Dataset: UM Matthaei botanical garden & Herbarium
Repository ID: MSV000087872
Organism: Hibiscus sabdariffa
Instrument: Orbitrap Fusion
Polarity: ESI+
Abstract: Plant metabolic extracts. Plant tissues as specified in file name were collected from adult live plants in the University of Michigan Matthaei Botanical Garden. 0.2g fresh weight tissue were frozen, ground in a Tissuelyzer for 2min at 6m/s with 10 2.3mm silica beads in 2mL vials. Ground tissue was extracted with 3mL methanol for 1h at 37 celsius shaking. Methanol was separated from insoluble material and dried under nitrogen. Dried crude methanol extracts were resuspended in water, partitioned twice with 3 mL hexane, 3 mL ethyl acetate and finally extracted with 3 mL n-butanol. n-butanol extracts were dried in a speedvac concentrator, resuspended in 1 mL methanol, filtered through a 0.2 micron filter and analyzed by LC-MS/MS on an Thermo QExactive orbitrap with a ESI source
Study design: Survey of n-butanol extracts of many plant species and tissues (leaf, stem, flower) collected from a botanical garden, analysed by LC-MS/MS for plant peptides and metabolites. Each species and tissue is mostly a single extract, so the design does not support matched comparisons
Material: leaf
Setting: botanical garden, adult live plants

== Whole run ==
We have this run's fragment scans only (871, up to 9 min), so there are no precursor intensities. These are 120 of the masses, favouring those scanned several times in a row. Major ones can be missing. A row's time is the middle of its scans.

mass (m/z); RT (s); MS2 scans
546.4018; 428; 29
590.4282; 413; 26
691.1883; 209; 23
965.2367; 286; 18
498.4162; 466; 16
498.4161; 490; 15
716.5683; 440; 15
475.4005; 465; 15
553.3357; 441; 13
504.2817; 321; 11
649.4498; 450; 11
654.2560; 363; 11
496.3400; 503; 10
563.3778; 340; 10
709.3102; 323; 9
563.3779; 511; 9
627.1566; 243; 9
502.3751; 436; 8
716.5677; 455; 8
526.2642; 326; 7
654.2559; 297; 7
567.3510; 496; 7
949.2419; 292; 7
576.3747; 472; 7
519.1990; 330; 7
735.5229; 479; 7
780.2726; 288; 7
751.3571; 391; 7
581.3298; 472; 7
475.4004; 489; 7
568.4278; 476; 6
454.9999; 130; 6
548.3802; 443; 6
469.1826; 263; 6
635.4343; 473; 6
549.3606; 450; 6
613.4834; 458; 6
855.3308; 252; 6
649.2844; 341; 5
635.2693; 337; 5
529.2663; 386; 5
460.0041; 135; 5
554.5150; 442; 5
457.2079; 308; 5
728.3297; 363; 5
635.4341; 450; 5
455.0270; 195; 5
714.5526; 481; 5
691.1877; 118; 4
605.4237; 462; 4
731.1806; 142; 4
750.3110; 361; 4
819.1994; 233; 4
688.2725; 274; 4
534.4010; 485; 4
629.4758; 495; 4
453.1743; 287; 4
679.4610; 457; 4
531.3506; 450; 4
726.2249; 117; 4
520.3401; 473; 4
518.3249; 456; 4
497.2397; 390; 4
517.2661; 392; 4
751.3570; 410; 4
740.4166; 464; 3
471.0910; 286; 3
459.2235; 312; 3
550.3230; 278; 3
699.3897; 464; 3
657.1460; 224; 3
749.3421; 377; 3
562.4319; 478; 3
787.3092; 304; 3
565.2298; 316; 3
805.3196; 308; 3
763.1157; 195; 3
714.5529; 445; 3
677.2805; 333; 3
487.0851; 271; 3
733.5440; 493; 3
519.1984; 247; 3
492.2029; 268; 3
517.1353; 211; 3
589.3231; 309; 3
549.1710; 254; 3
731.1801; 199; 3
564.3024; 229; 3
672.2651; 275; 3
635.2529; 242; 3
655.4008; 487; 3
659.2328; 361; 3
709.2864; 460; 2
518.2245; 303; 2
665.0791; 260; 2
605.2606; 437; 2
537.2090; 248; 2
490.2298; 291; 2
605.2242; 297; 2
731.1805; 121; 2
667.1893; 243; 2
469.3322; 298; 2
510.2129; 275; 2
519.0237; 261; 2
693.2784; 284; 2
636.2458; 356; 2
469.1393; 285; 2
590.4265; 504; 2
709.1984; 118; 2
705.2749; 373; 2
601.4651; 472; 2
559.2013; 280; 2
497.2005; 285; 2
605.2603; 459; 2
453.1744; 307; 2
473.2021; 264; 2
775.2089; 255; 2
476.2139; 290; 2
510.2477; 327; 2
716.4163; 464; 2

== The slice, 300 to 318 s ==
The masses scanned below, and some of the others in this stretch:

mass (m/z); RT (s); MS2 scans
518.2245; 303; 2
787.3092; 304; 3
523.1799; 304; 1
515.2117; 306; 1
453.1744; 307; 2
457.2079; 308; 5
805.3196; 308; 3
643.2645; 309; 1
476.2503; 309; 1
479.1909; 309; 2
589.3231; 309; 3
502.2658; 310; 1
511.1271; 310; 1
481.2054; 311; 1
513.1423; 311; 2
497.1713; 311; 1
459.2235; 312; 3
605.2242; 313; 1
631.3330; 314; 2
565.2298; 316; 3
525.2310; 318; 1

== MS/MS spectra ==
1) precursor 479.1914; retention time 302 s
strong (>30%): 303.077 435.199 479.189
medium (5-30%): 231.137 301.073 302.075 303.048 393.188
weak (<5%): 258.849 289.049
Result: Likely formula C22H32O10 ([M+Na]+, ion C22H32NaO10+).
Annotated peaks:
  m/z 231.137 C13H20NaO2+
  m/z 302.075 C14H15NaO6+•
  m/z 303.048 C13H12NaO7+ (loss of C9H20O3)
  m/z 393.188 C19H30NaO7+ (loss of C3H2O3)
  m/z 435.199 C21H32NaO8+ (loss of CO2)
  m/z 479.189 C22H32NaO10+ precursor
Structure candidates for C22H32O10 [M+Na]+, most likely first:
  CC1=CC(=O)CC(C)(C)C1C=CC(C)OC1OC(COC(=O)CC(=O)O)C(O)C(O)C1O (in silico), p=12%
  something else, p=88%

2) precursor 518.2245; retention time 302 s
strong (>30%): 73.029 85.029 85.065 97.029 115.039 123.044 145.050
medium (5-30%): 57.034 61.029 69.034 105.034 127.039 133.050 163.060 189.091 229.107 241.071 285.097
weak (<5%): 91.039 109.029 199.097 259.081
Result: Likely formula C23H32O12 ([M+NH4]+, ion C23H36NO12+).
Annotated peaks:
  m/z 57.034 C3H5O+
  m/z 61.029 C2H5O2+
  m/z 69.034 C4H5O+
  m/z 73.029 C3H5O2+
  m/z 85.029 C4H5O2+
  m/z 85.065 C5H9O+
  m/z 97.029 C5H5O2+
  m/z 105.034 C7H5O+
  m/z 115.039 C5H7O3+
  m/z 123.044 C7H7O2+
  m/z 127.039 C6H7O3+
  m/z 133.050 C5H9O4+
  m/z 145.050 C6H9O4+
  m/z 163.060 C6H11O5+
  m/z 189.091 C12H13O2+
  m/z 199.097 C10H15O4+
  m/z 229.107 C11H17O5+
  m/z 241.071 C11H13O6+
  m/z 285.097 C13H17O7+

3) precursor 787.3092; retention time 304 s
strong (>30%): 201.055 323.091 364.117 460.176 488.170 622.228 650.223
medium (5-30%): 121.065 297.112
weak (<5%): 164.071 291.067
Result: Likely formula C42H46N2O13 ([M+H]+, ion C42H47N2O13+). Class: Lignan glycosides.
Annotated peaks:
  m/z 121.065 C8H9O+
  m/z 201.055 C12H9O3+
  m/z 297.112 C18H17O4+
  m/z 323.091 C19H15O5+
  m/z 364.117 C21H18NO5+
  m/z 460.176 C27H26NO6+
  m/z 488.170 C28H26NO7+
  m/z 622.228 C33H36NO11+ (loss of C9H11NO2)
  m/z 650.223 C34H36NO12+ (loss of C8H11NO)

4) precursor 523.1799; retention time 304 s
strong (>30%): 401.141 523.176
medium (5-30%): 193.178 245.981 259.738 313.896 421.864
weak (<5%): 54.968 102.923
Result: Appears at about the same time as scan 2, and the two masses fit one molecule, C23H32O12, as [M+NH4]+ there and [M+Na]+ here. The ion is then C23H32NaO12+.
Annotated peaks:
  m/z 401.141 C16H26NaO10+ (loss of C7H6O2)
  m/z 523.176 C23H32NaO12+ precursor

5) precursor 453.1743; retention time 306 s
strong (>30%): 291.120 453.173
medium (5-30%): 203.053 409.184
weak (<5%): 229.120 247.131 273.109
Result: Likely formula C20H30O10 ([M+Na]+, ion C20H30NaO10+).
Annotated peaks:
  m/z 203.053 C6H12NaO6+
  m/z 229.120 C13H18NaO2+
  m/z 247.131 C13H20NaO3+
  m/z 273.109 C14H18NaO4+ (loss of C6H12O6)
  m/z 291.120 C14H20NaO5+ (loss of C6H10O5)
  m/z 409.184 C19H30NaO8+ (loss of CO2)
  m/z 453.173 C20H30NaO10+ precursor

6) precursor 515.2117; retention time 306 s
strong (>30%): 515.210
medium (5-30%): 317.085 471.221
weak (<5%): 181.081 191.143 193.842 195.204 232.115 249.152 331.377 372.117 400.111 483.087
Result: Tentative composition C22H36NaO12+. This scan alone may not settle the call.

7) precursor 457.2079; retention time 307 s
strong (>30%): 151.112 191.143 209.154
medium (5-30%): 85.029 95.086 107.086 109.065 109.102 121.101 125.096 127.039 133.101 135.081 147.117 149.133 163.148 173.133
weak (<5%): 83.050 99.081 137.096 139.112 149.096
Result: Comes out with scan 1, and together they fit one molecule, C22H32O10, as [M+Na]+ there and [M+H]+ here. The ion is then C22H33O10+.
Annotated peaks:
  m/z 85.029 C4H5O2+
  m/z 95.086 C7H11+
  m/z 107.086 C8H11+
  m/z 109.065 C7H9O+
  m/z 109.102 C8H13+
  m/z 121.101 C9H13+
  m/z 125.096 C8H13O+
  m/z 127.039 C6H7O3+
  m/z 133.101 C10H13+
  m/z 135.081 C9H11O+
  m/z 147.117 C11H15+
  m/z 149.096 C10H13O+
  m/z 149.133 C11H17+
  m/z 151.112 C10H15O+
  m/z 163.148 C12H19+
  m/z 173.133 C13H17+
  m/z 191.143 C13H19O+
  m/z 209.154 C13H21O2+

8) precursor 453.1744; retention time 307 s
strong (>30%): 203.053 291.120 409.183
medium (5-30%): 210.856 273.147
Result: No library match. Candidate ion formulas, none certain: C20H30NaO10+ 0.16.

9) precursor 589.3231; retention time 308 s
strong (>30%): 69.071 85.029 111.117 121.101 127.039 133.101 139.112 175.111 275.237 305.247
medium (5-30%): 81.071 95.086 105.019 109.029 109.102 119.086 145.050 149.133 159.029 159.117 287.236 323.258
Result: Likely formula C29H48O12 ([M+H]+, ion C29H49O12+).
Annotated peaks:
  m/z 69.071 C5H9+
  m/z 81.071 C6H9+
  m/z 85.029 C4H5O2+
  m/z 95.086 C7H11+
  m/z 105.019 C3H5O4+
  m/z 109.029 C6H5O2+
  m/z 109.102 C8H13+
  m/z 111.117 C8H15+
  m/z 119.086 C9H11+
  m/z 121.101 C9H13+
  m/z 127.039 C6H7O3+
  m/z 133.101 C10H13+
  m/z 139.112 C9H15O+
  m/z 145.050 C6H9O4+
  m/z 149.133 C11H17+
  m/z 159.029 C6H7O5+
  m/z 159.117 C12H15+
  m/z 175.111 C12H15O+
  m/z 275.237 C19H31O+
  m/z 287.236 C20H31O+
  m/z 305.247 C20H33O2+
  m/z 323.258 C20H35O3+

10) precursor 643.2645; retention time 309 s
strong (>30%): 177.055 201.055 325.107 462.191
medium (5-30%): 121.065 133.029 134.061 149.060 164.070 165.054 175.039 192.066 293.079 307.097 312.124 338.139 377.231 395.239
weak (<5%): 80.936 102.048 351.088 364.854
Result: [M+H]+ of C36H38N2O9; a weak lead is Cannabisin E, COc1cc(C(O)C(Oc2ccc(C=CC(=O)NCCc3ccc(O)cc3)cc2OC)C(=O)NCCc2ccc(O)cc2)ccc1O or something close to it.
Annotated peaks:
  m/z 121.065 C8H9O+
  m/z 133.029 C8H5O2+
  m/z 134.061 C8H8NO+
  m/z 149.060 C9H9O2+
  m/z 164.070 C9H10NO2+
  m/z 165.054 C9H9O3+
  m/z 175.039 C10H7O3+
  m/z 177.055 C10H9O3+
  m/z 192.066 C10H10NO3+
  m/z 201.055 C12H9O3+
  m/z 307.097 C19H15O4+
  m/z 312.124 C18H18NO4+
  m/z 325.107 C19H17O5+
  m/z 338.139 C20H20NO4+
  m/z 351.088 C20H15O6+
  m/z 462.191 C27H28NO6+ (loss of C9H11NO3)
Structure candidates for C36H38N2O9 [M+H]+, most likely first:
  Cannabisin E, COc1cc(C(O)C(Oc2ccc(C=CC(=O)NCCc3ccc(O)cc3)cc2OC)C(=O)NCCc2ccc(O)cc2)ccc1O, p=35%
  COc1cc(C=CC(=O)NCCc2ccc(O)cc2)cc(OC(C(=O)NCCc2ccc(O)cc2)C(O)c2ccc(O)c(OC)c2)c1, p=11%
  something else, p=54%

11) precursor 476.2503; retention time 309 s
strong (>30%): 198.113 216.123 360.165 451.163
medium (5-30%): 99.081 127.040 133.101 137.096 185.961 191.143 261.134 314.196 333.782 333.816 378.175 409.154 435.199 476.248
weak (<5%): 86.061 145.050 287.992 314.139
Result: Tentative composition C22H38NO10+. This scan alone may not settle the call.
Annotated peaks:
  m/z 99.081 C6H11O+
  m/z 127.040 C6H7O3+
  m/z 133.101 C10H13+
  m/z 137.096 C9H13O+
  m/z 145.050 C6H9O4+
  m/z 191.143 C13H19O+
  m/z 198.113 C10H16NO3+
  m/z 216.123 C10H18NO4+
  m/z 261.134 C12H21O6+
  m/z 314.196 C16H28NO5+ (loss of C6H10O5)
  m/z 360.165 C16H26NO8+ (loss of C6H12O2)
  m/z 378.175 C16H28NO9+ (loss of C6H10O)
  m/z 476.248 C22H38NO10+ precursor

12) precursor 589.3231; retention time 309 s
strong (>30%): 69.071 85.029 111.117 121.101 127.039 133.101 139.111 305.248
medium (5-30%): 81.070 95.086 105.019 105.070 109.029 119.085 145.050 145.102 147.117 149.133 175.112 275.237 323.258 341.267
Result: Likely formula C29H48O12 ([M+H]+, ion C29H49O12+).
Annotated peaks:
  m/z 69.071 C5H9+
  m/z 81.070 C6H9+
  m/z 85.029 C4H5O2+
  m/z 95.086 C7H11+
  m/z 105.019 C3H5O4+
  m/z 105.070 C8H9+
  m/z 109.029 C6H5O2+
  m/z 111.117 C8H15+
  m/z 119.085 C9H11+
  m/z 121.101 C9H13+
  m/z 127.039 C6H7O3+
  m/z 133.101 C10H13+
  m/z 139.111 C9H15O+
  m/z 145.050 C6H9O4+
  m/z 145.102 C11H13+
  m/z 147.117 C11H15+
  m/z 149.133 C11H17+
  m/z 175.112 C12H15O+
  m/z 275.237 C19H31O+
  m/z 305.248 C20H33O2+
  m/z 323.258 C20H35O3+
  m/z 341.267 C20H37O4+

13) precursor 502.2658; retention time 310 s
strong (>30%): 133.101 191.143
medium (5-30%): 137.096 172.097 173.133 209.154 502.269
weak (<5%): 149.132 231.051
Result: Likely formula C24H36O10 ([M+NH4]+, ion C24H40NO10+). Class: Fatty Acyls.
Annotated peaks:
  m/z 133.101 C10H13+
  m/z 137.096 C9H13O+
  m/z 149.132 C11H17+
  m/z 172.097 C8H14NO3+
  m/z 173.133 C13H17+
  m/z 191.143 C13H19O+
  m/z 209.154 C13H21O2+
  m/z 502.269 C24H40NO10+ precursor

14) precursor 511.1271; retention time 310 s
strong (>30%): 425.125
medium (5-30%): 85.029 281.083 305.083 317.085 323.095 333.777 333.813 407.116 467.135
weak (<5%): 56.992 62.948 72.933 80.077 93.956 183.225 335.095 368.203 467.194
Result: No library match. Formula: undetermined. Precursor loses C3H2O3 to 425.125. Fragments with one fitting formula: 85.029 C4H5O2+.

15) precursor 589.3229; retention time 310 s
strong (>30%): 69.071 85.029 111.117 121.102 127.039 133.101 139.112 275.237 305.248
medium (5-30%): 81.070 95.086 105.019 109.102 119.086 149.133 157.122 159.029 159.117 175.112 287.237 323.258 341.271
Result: Likely formula C29H48O12 ([M+H]+, ion C29H49O12+).
Annotated peaks:
  m/z 69.071 C5H9+
  m/z 81.070 C6H9+
  m/z 85.029 C4H5O2+
  m/z 95.086 C7H11+
  m/z 105.019 C3H5O4+
  m/z 109.102 C8H13+
  m/z 111.117 C8H15+
  m/z 119.086 C9H11+
  m/z 121.102 C9H13+
  m/z 127.039 C6H7O3+
  m/z 133.101 C10H13+
  m/z 139.112 C9H15O+
  m/z 149.133 C11H17+
  m/z 157.122 C9H17O2+
  m/z 159.029 C6H7O5+
  m/z 159.117 C12H15+
  m/z 175.112 C12H15O+
  m/z 275.237 C19H31O+
  m/z 287.237 C20H31O+
  m/z 305.248 C20H33O2+
  m/z 323.258 C20H35O3+
  m/z 341.271 C20H37O4+

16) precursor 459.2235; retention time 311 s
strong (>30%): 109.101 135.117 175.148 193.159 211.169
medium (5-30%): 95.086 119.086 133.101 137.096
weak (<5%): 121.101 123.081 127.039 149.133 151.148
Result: [M+H]+ of C22H34O10; a weak lead is CC1=CC(=O)CC(C)(C)C1CCC(C)OC1OC(COC(=O)CC(=O)O)C(O)C(O)C1O or something close to it. Class: Fatty Acyls.
Annotated peaks:
  m/z 95.086 C7H11+
  m/z 109.101 C8H13+
  m/z 119.086 C9H11+
  m/z 121.101 C9H13+
  m/z 123.081 C8H11O+
  m/z 133.101 C10H13+
  m/z 135.117 C10H15+
  m/z 137.096 C9H13O+
  m/z 151.148 C11H19+
  m/z 175.148 C13H19+
  m/z 193.159 C13H21O+
  m/z 211.169 C13H23O2+

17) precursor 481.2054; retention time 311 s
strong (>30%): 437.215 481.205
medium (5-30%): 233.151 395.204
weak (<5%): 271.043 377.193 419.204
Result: Comes out with scan 16, and the two masses fit one molecule, C22H34O10, as [M+H]+ there and [M+Na]+ here. The ion is then C22H34NaO10+.
Annotated peaks:
  m/z 233.151 C13H22NaO2+
  m/z 271.043 C9H12NaO8+
  m/z 377.193 C19H30NaO6+ (loss of C3H4O4)
  m/z 395.204 C19H32NaO7+ (loss of C3H2O3)
  m/z 419.204 C21H32NaO7+ (loss of CH2O3)
  m/z 437.215 C21H34NaO8+ (loss of CO2)
  m/z 481.205 C22H34NaO10+ precursor
Structure candidates for C22H34O10 [M+Na]+, most likely first:
  CC1=CC(=O)CC(C)(C)C1CCC(C)OC1OC(COC(=O)CC(=O)O)C(O)C(O)C1O, p=35%
  something else, p=65%

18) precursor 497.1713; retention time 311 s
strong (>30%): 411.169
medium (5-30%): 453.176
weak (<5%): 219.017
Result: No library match. Candidate ion formulas, none certain: C29H25N2O6+ 0.10.

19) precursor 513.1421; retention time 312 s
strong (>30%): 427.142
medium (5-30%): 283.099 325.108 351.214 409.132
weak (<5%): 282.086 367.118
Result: Tentative composition C26H25O11+. This scan alone may not settle the call.

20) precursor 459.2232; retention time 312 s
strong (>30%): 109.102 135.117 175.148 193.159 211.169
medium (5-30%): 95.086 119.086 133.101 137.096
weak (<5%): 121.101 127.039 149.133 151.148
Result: [M+H]+ of C22H34O10; a weak lead is CC1=CC(=O)CC(C)(C)C1CCC(C)OC1OC(COC(=O)CC(=O)O)C(O)C(O)C1O or something close to it. Class: Fatty Acyls.
Annotated peaks:
  m/z 95.086 C7H11+
  m/z 109.102 C8H13+
  m/z 119.086 C9H11+
  m/z 133.101 C10H13+
  m/z 135.117 C10H15+
  m/z 137.096 C9H13O+
  m/z 151.148 C11H19+
  m/z 175.148 C13H19+
  m/z 193.159 C13H21O+
  m/z 211.169 C13H23O2+

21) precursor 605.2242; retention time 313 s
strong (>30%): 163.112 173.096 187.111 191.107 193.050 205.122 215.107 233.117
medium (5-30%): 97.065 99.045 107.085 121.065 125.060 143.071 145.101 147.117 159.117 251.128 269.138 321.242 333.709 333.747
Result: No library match. Candidate ion formulas, none certain: C30H37O13+ 0.46. Fragments with one fitting formula: 159.117 C12H15+, 147.117 C11H15+, 145.101 C11H13+, 143.071 C7H11O3+, 125.060 C7H9O2+, 121.065 C8H9O+, 107.085 C8H11+, 99.045 C5H7O2+, 97.065 C6H9O+.

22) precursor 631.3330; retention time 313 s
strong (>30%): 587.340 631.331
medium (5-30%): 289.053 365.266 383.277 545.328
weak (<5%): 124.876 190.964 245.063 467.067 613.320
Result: Likely formula C29H52O13 ([M+Na]+, ion C29H52NaO13+).
Annotated peaks:
  m/z 245.063 C8H14NaO7+
  m/z 289.053 C9H14NaO9+
  m/z 365.266 C20H38NaO4+
  m/z 383.277 C20H40NaO5+
  m/z 545.328 C26H50NaO10+ (loss of C3H2O3)
  m/z 587.340 C28H52NaO11+ (loss of CO2)
  m/z 613.320 C29H50NaO12+ (loss of H2O)
  m/z 631.331 C29H52NaO13+ precursor

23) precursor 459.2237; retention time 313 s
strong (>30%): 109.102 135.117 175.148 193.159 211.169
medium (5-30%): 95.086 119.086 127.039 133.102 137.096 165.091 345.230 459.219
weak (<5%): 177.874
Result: [M+H]+ of C22H34O10; a weak lead is CC1=CC(=O)CC(C)(C)C1CCC(C)OC1OC(COC(=O)CC(=O)O)C(O)C(O)C1O or something close to it.
Annotated peaks:
  m/z 95.086 C7H11+
  m/z 109.102 C8H13+
  m/z 119.086 C9H11+
  m/z 127.039 C6H7O3+
  m/z 133.102 C10H13+
  m/z 135.117 C10H15+
  m/z 137.096 C9H13O+
  m/z 165.091 C10H13O2+
  m/z 175.148 C13H19+
  m/z 193.159 C13H21O+
  m/z 211.169 C13H23O2+
  m/z 459.219 C22H35O10+ precursor

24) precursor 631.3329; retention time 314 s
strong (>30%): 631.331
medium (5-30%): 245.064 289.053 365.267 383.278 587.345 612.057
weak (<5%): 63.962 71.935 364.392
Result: Likely formula C29H52O13 ([M+Na]+, ion C29H52NaO13+). This scan alone may not settle the call.
Annotated peaks:
  m/z 245.064 C8H14NaO7+
  m/z 289.053 C9H14NaO9+
  m/z 631.331 C29H52NaO13+ precursor

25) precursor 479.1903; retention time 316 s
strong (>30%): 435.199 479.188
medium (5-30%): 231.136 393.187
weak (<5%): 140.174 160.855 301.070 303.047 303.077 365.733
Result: Likely formula C22H32O10 ([M+Na]+, ion C22H32NaO10+).
Annotated peaks:
  m/z 231.136 C13H20NaO2+
  m/z 303.047 C13H12NaO7+ (loss of C9H20O3)
  m/z 393.187 C19H30NaO7+ (loss of C3H2O3)
  m/z 435.199 C21H32NaO8+ (loss of CO2)
  m/z 479.188 C22H32NaO10+ precursor
Structure candidates for C22H32O10 [M+Na]+, most likely first:
  CC1=CC(=O)CC(C)(C)C1C=CC(C)OC1OC(COC(=O)CC(=O)O)C(O)C(O)C1O (in silico), p=16%
  something else, p=84%

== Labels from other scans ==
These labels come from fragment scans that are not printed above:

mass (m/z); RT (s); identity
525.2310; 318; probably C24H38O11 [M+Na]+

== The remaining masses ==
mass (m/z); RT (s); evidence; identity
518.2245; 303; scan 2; probably C23H32O12 [M+NH4]+
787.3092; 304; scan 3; probably C42H46N2O13 [M+H]+
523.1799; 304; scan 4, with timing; probably [M+Na]+ of the molecule that gives 518.2245 (C23H32O12)
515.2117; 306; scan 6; tentatively C22H36NaO12+
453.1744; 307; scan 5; probably C20H30O10 [M+Na]+
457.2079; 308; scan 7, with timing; probably [M+H]+ of the molecule that gives 479.1909 (C22H32O10)
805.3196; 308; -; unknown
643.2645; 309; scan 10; tentatively Cannabisin E or an isomer, C36H38N2O9 [M+H]+
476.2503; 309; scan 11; tentatively C22H38NO10+
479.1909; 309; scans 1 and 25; probably C22H32O10 [M+Na]+
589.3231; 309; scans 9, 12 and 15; probably C29H48O12 [M+H]+
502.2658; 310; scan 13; probably C24H36O10 [M+NH4]+
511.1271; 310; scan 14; unknown
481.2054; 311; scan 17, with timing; probably [M+Na]+ of the molecule that gives 459.2235 (C22H34O10)
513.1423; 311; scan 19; tentatively C26H25O11+
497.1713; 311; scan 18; unknown
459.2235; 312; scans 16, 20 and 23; tentatively CC1=CC(=O)CC(C)(C)C1CCC(C)OC1OC(COC(=O)CC(=O)O)C(O)C(O)C1O or an isomer, C22H34O10 [M+H]+
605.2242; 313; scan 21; unknown
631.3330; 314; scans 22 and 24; probably C29H52O13 [M+Na]+
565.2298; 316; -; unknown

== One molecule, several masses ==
- At 303 s, 2 masses probably come from one molecule, C23H32O12: 518.2245 [M+NH4]+ and 523.1799 [M+Na]+.
- At 309 s, 2 masses probably come from one molecule, C22H32O10: 479.1909 [M+Na]+ and 457.2079 [M+H]+.
- At 312 s, 2 masses probably come from one molecule, tentatively CC1=CC(=O)CC(C)(C)C1CCC(C)OC1OC(COC(=O)CC(=O)O)C(O)C(O)C1O or an isomer (C22H34O10): 459.2235 [M+H]+ and 481.2054 [M+Na]+.